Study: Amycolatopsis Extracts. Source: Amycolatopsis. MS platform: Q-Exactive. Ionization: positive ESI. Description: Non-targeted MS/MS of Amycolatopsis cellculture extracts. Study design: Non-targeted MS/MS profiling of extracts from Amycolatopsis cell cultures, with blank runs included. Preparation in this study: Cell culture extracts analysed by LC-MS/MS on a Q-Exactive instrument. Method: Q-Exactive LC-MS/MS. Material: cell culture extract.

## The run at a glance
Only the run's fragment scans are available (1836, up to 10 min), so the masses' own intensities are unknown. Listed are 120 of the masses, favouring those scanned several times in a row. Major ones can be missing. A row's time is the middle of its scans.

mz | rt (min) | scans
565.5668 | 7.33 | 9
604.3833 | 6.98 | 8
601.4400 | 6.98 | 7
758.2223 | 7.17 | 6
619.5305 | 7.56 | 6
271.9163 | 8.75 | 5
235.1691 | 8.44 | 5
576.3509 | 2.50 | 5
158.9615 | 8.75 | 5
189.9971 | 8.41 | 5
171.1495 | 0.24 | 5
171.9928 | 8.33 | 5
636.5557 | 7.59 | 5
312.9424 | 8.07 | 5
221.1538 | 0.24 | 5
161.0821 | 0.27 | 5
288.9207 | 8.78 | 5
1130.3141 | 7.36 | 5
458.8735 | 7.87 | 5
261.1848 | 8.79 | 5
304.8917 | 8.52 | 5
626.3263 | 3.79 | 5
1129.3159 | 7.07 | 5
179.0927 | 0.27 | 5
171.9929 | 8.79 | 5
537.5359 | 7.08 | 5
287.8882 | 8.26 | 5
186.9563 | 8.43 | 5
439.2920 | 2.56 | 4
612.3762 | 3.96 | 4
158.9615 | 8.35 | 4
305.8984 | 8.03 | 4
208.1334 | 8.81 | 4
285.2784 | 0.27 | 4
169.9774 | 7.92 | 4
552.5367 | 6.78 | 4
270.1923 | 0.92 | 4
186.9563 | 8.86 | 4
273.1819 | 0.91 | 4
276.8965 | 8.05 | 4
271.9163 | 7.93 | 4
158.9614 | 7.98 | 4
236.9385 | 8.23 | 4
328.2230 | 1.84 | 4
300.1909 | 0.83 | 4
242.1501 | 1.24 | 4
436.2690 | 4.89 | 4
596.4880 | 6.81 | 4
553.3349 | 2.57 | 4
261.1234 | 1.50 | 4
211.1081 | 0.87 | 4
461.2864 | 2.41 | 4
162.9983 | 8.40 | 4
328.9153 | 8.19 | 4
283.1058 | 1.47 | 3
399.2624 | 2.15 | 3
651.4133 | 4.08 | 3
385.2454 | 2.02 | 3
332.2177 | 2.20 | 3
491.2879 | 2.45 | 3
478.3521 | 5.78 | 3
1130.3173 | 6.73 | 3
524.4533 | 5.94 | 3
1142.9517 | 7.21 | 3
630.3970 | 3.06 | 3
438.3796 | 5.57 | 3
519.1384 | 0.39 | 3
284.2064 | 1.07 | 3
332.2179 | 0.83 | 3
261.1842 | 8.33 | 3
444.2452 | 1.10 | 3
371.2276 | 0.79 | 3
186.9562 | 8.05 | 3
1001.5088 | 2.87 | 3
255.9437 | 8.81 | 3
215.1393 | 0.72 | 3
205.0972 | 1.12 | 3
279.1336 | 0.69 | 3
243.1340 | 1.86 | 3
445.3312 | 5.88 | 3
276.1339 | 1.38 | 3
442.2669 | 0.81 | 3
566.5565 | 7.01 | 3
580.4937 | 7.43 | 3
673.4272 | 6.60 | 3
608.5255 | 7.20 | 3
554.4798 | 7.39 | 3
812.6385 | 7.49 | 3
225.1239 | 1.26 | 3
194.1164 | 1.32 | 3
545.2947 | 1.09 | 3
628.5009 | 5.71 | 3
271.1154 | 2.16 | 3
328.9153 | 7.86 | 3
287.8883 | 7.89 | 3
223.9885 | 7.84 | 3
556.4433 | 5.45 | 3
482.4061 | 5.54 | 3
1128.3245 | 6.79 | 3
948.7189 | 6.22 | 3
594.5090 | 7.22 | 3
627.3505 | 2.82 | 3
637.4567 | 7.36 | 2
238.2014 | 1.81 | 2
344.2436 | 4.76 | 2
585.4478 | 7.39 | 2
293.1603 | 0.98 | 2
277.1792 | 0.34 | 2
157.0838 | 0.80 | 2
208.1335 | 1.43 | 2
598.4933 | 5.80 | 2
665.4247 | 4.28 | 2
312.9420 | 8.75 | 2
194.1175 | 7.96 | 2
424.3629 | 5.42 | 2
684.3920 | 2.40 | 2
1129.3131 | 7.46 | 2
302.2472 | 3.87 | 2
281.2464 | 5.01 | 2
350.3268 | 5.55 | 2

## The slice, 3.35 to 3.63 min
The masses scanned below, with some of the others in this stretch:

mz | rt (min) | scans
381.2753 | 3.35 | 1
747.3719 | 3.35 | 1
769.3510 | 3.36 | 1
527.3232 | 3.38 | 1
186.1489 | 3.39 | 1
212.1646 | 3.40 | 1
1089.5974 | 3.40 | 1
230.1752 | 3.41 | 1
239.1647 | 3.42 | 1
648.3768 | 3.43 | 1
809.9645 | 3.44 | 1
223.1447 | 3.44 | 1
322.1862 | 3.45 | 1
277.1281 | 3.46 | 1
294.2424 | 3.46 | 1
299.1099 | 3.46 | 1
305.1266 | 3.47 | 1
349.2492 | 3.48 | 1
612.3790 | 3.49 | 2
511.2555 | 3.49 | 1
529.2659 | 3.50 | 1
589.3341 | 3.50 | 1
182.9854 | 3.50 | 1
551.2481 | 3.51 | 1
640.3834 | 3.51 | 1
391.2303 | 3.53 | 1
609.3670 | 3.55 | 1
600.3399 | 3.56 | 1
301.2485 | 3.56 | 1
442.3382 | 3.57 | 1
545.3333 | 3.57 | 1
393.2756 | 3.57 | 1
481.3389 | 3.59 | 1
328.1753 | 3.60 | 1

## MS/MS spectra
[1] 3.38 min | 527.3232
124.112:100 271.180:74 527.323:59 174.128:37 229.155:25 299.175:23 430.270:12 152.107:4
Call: Tentative composition C29H43N4O5+.
Peak assignments: m/z 124.112 C8H14N+ | m/z 174.128 C12H16N+ | m/z 229.155 C11H21N2O3+ | m/z 271.180 C17H23N2O+ | m/z 299.175 C18H23N2O2+ | m/z 430.270 C24H36N3O4+ | m/z 527.323 precursor

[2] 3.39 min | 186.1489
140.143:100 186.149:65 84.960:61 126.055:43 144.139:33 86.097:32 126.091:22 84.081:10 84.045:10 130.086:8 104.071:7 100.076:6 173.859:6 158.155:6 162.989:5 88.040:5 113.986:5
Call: C10H20NO2+; most likely C10H19NO2 as [M+H]+. No structure assigned. Class: Carboxylic acids and derivatives.
Peak assignments: m/z 84.045 C4H6NO+ | m/z 84.081 C5H10N+ | m/z 86.097 C5H12N+ | m/z 88.040 C3H6NO2+ | m/z 100.076 C5H10NO+ | m/z 104.071 C4H10NO2+ | m/z 126.091 C7H12NO+ | m/z 130.086 C6H12NO2+ | m/z 140.143 C9H18N+ | m/z 144.139 C8H18NO+ | m/z 186.149 precursor

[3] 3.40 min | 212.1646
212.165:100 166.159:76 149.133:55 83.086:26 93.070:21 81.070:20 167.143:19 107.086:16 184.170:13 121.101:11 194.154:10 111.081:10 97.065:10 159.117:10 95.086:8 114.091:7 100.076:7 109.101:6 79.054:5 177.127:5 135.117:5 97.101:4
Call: The ion is C12H22NO2+.
Peak assignments: m/z 79.054 C6H7+ | m/z 81.070 C6H9+ | m/z 83.086 C6H11+ | m/z 93.070 C7H9+ | m/z 95.086 C7H11+ | m/z 97.065 C6H9O+ | m/z 97.101 C7H13+ | m/z 100.076 C5H10NO+ | m/z 107.086 C8H11+ | m/z 109.101 C8H13+ | m/z 111.081 C7H11O+ | m/z 114.091 C6H12NO+ | m/z 121.101 C9H13+ | m/z 135.117 C10H15+ | m/z 149.133 C11H17+ | m/z 159.117 C12H15+ | m/z 166.159 C11H20N+ | m/z 167.143 C11H19O+ | m/z 177.127 C12H17O+ | m/z 184.170 C11H22NO+ | m/z 194.154 C12H20NO+ | m/z 212.165 precursor

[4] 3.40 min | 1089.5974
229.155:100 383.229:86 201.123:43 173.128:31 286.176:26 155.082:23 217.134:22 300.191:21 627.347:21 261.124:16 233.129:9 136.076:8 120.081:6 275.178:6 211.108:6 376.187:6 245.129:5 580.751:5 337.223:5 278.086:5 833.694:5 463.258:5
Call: [M+H]+ of C55H80N10O13; a weak lead is CCC(C)C(NC(=O)C1CCCN1C(=O)CNC(=O)C1CCCN1C(=O)C(Cc1ccccc1)NC(=O)C1CCCN1C(=O)C(Cc1ccc(O)cc1)NC(=O)C(NC(=O)C(CC(C)C)NC(=O)C(N)CO)C(C)C)C(=O)O or something close to it.
Peak assignments: m/z 120.081 C8H10N+ | m/z 136.076 C8H10NO+ | m/z 155.082 C7H11N2O2+ | m/z 173.128 C8H17N2O2+ | m/z 201.123 C9H17N2O3+ | m/z 211.108 C10H15N2O3+ | m/z 217.134 C13H17N2O+ | m/z 229.155 C11H21N2O3+ | m/z 233.129 C13H17N2O2+ | m/z 245.129 C14H17N2O2+ | m/z 261.124 C14H17N2O3+ | m/z 275.178 C21H23+

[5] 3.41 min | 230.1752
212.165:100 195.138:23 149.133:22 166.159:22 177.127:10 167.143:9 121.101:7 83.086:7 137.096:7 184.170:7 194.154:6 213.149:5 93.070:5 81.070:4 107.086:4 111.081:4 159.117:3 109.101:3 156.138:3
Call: C12H24NO3+; most likely C12H23NO3 as [M+H]+. No structure assigned. Class: Fatty Acyls.
Peak assignments: m/z 81.070 C6H9+ | m/z 83.086 C6H11+ | m/z 93.070 C7H9+ | m/z 107.086 C8H11+ | m/z 121.101 C9H13+ | m/z 137.096 C9H13O+ | m/z 149.133 C11H17+ | m/z 166.159 C11H20N+ | m/z 167.143 C11H19O+ | m/z 177.127 C12H17O+ | m/z 184.170 C11H22NO+ | m/z 194.154 C12H20NO+ | m/z 195.138 C12H19O2+ | m/z 212.165 C12H22NO2+ | m/z 213.149 C12H21O3+
Chance of each structure for C12H23NO3 [M+H]+: 12-amino-12-oxododecanoic acid, NC(=O)CCCCCCCCCCC(=O)O (in silico) (0.21) | none of these (0.79)

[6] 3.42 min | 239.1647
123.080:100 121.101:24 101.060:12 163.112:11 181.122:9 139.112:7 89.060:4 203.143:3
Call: The ion is C14H23O3+.
Peak assignments: m/z 101.060 C5H9O2+ | m/z 121.101 C9H13+ | m/z 123.080 C8H11O+ | m/z 139.112 C9H15O+ | m/z 163.112 C11H15O+ | m/z 181.122 C11H17O2+

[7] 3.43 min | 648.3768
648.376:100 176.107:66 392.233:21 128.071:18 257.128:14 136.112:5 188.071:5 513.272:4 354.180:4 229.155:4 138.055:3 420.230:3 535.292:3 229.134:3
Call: Fragments with one fitting formula: 136.112 C9H14N+, 128.071 C6H10NO2+.

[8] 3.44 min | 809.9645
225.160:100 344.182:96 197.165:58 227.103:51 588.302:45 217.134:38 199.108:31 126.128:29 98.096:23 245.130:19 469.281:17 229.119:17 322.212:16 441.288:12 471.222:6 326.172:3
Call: Fragments with one fitting formula: 126.128 C8H16N+, 98.096 C6H12N+.

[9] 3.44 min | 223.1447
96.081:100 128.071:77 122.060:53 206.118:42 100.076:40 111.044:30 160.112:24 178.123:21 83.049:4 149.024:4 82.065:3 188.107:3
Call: Precursor ion composition C12H19N2O2+; no structure assigned.
Peak assignments: m/z 96.081 C6H10N+ | m/z 100.076 C5H10NO+ | m/z 111.044 C6H7O2+ | m/z 122.060 C7H8NO+ | m/z 128.071 C6H10NO2+ | m/z 160.112 C11H14N+ | m/z 178.123 C11H16NO+ | m/z 206.118 C12H16NO2+

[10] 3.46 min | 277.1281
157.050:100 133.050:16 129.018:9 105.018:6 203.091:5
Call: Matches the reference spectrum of Triethyl citrate. Formula C12H20O7, ion [M+H]+, structure C(=O)(CC(O)(CC(=O)OCC)C(=O)OCC)OCC. A positional isomer or stereoisomer could give the same spectrum. Compound class: Carboxylic acids and derivatives.
Peak assignments: m/z 105.018 C3H5O4+ | m/z 129.018 C5H5O4+ | m/z 133.050 C5H9O4+ | m/z 157.050 C7H9O4+ | m/z 203.091 C9H15O5+

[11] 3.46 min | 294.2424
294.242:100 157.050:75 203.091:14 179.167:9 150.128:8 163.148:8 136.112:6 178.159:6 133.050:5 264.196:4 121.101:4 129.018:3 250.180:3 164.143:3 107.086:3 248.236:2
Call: Fragments with one fitting formula: 163.148 C12H19+, 150.128 C10H16N+, 136.112 C9H14N+.

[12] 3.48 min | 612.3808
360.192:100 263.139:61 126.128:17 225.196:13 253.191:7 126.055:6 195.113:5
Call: Fragments with one fitting formula: 126.128 C8H16N+, 126.055 C6H8NO2+.

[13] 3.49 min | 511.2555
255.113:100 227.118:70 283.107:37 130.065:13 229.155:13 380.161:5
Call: C27H35N4O6+; most likely C27H34N4O6 as [M+H]+. No structure assigned.
Peak assignments: m/z 130.065 C9H8N+ | m/z 227.118 C14H15N2O+ | m/z 229.155 C11H21N2O3+ | m/z 255.113 C15H15N2O2+ | m/z 283.107 C16H15N2O3+ | m/z 380.161 C21H22N3O4+

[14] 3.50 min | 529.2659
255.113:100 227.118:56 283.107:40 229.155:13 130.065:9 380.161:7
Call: C27H37N4O7+; most likely C27H36N4O7 as [M+H]+. No structure assigned. This ion alone may not settle the call.
Peak assignments: m/z 130.065 C9H8N+ | m/z 227.118 C14H15N2O+ | m/z 229.155 C11H21N2O3+ | m/z 255.113 C15H15N2O2+ | m/z 283.107 C16H15N2O3+ | m/z 380.161 C21H22N3O4+

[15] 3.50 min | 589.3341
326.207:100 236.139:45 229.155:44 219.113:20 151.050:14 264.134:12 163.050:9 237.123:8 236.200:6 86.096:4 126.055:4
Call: C29H45N6O7+; most likely C29H44N6O7 as [M+H]+. No structure assigned.
Peak assignments: m/z 86.096 C5H12N+ | m/z 126.055 C6H8NO2+ | m/z 151.050 C7H7N2O2+ | m/z 163.050 C8H7N2O2+ | m/z 219.113 C12H15N2O2+ | m/z 229.155 C11H21N2O3+ | m/z 236.139 C12H18N3O2+ | m/z 236.200 C15H26NO+ | m/z 237.123 C12H17N2O3+ | m/z 264.134 C13H18N3O3+ | m/z 326.207 C16H28N3O4+

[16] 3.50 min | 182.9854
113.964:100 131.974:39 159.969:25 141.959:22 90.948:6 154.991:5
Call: Likely inorganic or metal-containing ion.

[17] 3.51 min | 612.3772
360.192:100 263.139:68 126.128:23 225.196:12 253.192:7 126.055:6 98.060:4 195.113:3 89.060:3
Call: Fragments with one fitting formula: 126.128 C8H16N+, 126.055 C6H8NO2+.

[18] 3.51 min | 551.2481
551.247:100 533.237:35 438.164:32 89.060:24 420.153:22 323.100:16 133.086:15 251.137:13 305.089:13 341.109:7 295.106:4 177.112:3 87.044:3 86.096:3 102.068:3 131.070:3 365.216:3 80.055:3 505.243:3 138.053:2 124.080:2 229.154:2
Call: Appears at about the same time as scan 14, and the two masses fit one molecule, C27H36N4O7, as [M+H]+ there and [M+Na]+ here. The ion is then C27H36N4NaO7+.
Peak assignments: m/z 86.096 C5H12N+ | m/z 87.044 C4H7O2+ | m/z 131.070 C6H11O3+ | m/z 138.053 C5H9NNaO2+ | m/z 229.154 C11H21N2O3+ | m/z 251.137 C11H20N2NaO3+ | m/z 295.106 C15H16N2NaO3+ | m/z 323.100 C16H16N2NaO4+ | m/z 341.109 C13H17N4O7+ | m/z 365.216 C16H30N4NaO4+ | m/z 420.153 C21H23N3NaO5+ | m/z 505.243 C26H34N4NaO5+ | m/z 533.237 C27H34N4NaO6+ | m/z 551.247 precursor

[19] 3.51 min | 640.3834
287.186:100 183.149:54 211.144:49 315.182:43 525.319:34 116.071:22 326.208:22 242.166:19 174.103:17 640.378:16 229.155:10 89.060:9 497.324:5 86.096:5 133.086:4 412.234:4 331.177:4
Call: Fragments with one fitting formula: 116.071 C5H10NO2+, 89.060 C4H9O2+.

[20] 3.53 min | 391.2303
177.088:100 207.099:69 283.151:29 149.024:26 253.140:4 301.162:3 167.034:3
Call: Neutral formula C15H30N6O6 ([M+H]+); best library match Hexa(methoxymethyl)melamine, SMILES COCN(COC)c1nc(N(COC)COC)nc(N(COC)COC)n1. Belongs to Organic nitrogen compounds / Organonitrogen compounds.
Peak assignments: m/z 177.088 C7H9N6+ | m/z 207.099 C8H11N6O+ | m/z 253.140 C9H21N2O6+ | m/z 301.162 C11H21N6O4+

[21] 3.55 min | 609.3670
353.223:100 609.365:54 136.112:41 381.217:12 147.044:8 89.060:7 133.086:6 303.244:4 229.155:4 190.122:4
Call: Fragments with one fitting formula: 136.112 C9H14N+, 133.086 C6H13O3+, 89.060 C4H9O2+.

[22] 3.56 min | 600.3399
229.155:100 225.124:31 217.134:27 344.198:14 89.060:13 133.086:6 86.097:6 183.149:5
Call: Fragments with one fitting formula: 133.086 C6H13O3+, 89.060 C4H9O2+, 86.097 C5H12N+.

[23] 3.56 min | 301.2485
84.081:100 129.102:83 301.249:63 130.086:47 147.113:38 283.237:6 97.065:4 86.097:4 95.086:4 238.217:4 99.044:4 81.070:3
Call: Tentatively Lys-C10:0, CCCCCCCCCC(=O)NC(CCCCN)C(=O)O (C16H32N2O3, [M+H]+). Class: Carboxylic acids and derivatives.
Peak assignments: m/z 84.081 C5H10N+ | m/z 86.097 C5H12N+ | m/z 97.065 C6H9O+ | m/z 129.102 C6H13N2O+ | m/z 130.086 C6H12NO2+ | m/z 147.113 C6H15N2O2+ | m/z 283.237 C16H31N2O2+ | m/z 301.249 precursor
Chance of each structure for C16H32N2O3 [M+H]+: Lys-C10:0, CCCCCCCCCC(=O)NC(CCCCN)C(=O)O (0.65) | none of these (0.35)

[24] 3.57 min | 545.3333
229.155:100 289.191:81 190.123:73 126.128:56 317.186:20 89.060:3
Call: Fragments with one fitting formula: 126.128 C8H16N+. Ranked ion formulas (unconfirmed): C29H45N4O6+ 0.25.

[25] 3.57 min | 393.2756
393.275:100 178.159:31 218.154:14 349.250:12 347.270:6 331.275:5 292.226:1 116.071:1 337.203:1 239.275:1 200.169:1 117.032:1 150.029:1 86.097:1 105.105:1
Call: Tentative composition C22H37N2O4+.
Peak assignments: m/z 116.071 C5H10NO2+ | m/z 178.159 C12H20N+ | m/z 218.154 C14H20NO+ | m/z 292.226 C18H30NO2+ | m/z 331.275 C21H35N2O+ | m/z 347.270 C21H35N2O2+ | m/z 349.250 C20H33N2O3+ | m/z 393.275 precursor

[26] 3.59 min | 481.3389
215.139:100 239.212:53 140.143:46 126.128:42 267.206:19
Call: Fragments with one fitting formula: 140.143 C9H18N+, 126.128 C8H16N+. Ranked ion formulas (unconfirmed): C25H45N4O5+ 0.35.

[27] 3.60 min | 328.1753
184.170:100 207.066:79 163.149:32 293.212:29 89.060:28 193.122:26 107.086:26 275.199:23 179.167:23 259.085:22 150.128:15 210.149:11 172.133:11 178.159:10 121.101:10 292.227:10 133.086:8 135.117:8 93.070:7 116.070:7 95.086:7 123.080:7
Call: Fragments with one fitting formula: 163.149 C12H19+, 150.128 C10H16N+, 135.117 C10H15+, 123.080 C8H11O+, 121.101 C9H13+, 116.070 C5H10NO2+, 107.086 C8H11+, 95.086 C7H11+, 93.070 C7H9+, 89.060 C4H9O2+. Possible markers: 89.060 (polyethylene glycol unit). Ranked ion formulas (unconfirmed): C16H26NO6+ 0.22.

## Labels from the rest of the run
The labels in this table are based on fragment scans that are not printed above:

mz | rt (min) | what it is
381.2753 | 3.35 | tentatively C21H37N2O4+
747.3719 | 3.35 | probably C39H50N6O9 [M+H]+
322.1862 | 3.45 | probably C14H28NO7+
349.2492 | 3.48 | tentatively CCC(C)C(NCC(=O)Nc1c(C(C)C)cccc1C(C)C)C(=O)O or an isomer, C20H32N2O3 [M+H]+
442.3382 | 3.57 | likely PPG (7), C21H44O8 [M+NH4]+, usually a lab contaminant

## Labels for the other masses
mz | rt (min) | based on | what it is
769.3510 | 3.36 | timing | probably [M+Na]+ of the molecule that gives 747.3719 (C39H50N6O9)
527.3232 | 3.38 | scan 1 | tentatively C29H43N4O5+
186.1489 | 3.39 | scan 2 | probably C10H19NO2 [M+H]+
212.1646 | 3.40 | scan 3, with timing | probably [M+H-H2O]+ of the molecule that gives 230.1752 (C12H23NO3)
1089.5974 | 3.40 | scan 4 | tentatively CCC(C)C(NC(=O)C1CCCN1C(=O)CNC(=O)C1CCCN1C(=O)C(Cc1ccccc1)NC(=O)C1CCCN1C(=O)C(Cc1ccc(O)cc1)NC(=O)C(NC(=O)C(CC(C)C)NC(=O)C(N)CO)C(C)C)C(=O)O or an isomer, C55H80N10O13 [M+H]+
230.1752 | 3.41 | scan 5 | probably C12H23NO3 [M+H]+
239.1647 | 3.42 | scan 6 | C14H23O3+
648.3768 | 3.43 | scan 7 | unknown
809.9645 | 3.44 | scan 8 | unknown
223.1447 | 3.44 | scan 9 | C12H19N2O2+
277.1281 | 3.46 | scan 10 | putatively Triethyl citrate, C12H20O7 [M+H]+, usually a lab contaminant
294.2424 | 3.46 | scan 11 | unknown
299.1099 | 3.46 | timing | probably [M+Na]+ of the molecule that gives 277.1281 (putatively Triethyl citrate), usually a lab contaminant
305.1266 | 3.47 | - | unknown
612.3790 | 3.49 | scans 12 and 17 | unknown
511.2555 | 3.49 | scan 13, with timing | probably [M+H-H2O]+ of the molecule that gives 529.2659 (C27H36N4O7)
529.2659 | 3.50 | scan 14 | probably C27H36N4O7 [M+H]+
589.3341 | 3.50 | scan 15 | probably C29H44N6O7 [M+H]+
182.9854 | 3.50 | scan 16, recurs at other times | probably an inorganic or metal-containing ion (perhaps background, or a peak's tail)
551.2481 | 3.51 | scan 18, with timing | probably [M+Na]+ of the molecule that gives 529.2659 (C27H36N4O7)
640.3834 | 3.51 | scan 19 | unknown
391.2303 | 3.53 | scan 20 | putatively Hexa(methoxymethyl)melamine, C15H30N6O6 [M+H]+, usually a lab contaminant
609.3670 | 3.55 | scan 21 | unknown
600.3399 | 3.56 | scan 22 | unknown
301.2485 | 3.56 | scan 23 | tentatively Lys-C10:0, C16H32N2O3 [M+H]+
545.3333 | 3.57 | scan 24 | unknown
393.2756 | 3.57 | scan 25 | tentatively C22H37N2O4+
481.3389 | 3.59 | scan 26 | unknown
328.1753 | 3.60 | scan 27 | unknown

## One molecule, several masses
- At 3.35 min, 2 masses probably come from one molecule, C39H50N6O9: 747.3719 [M+H]+ and 769.3510 [M+Na]+.
- At 3.41 min, 2 masses probably come from one molecule, C12H23NO3: 230.1752 [M+H]+ and 212.1646 [M+H-H2O]+.
- At 3.46 min, 2 masses probably come from one molecule, putatively Triethyl citrate (C12H20O7), usually a lab contaminant: 277.1281 [M+H]+ and 299.1099 [M+Na]+.
- At 3.50 min, 3 masses probably come from one molecule, C27H36N4O7: 529.2659 [M+H]+, 551.2481 [M+Na]+ and 511.2555 [M+H-H2O]+.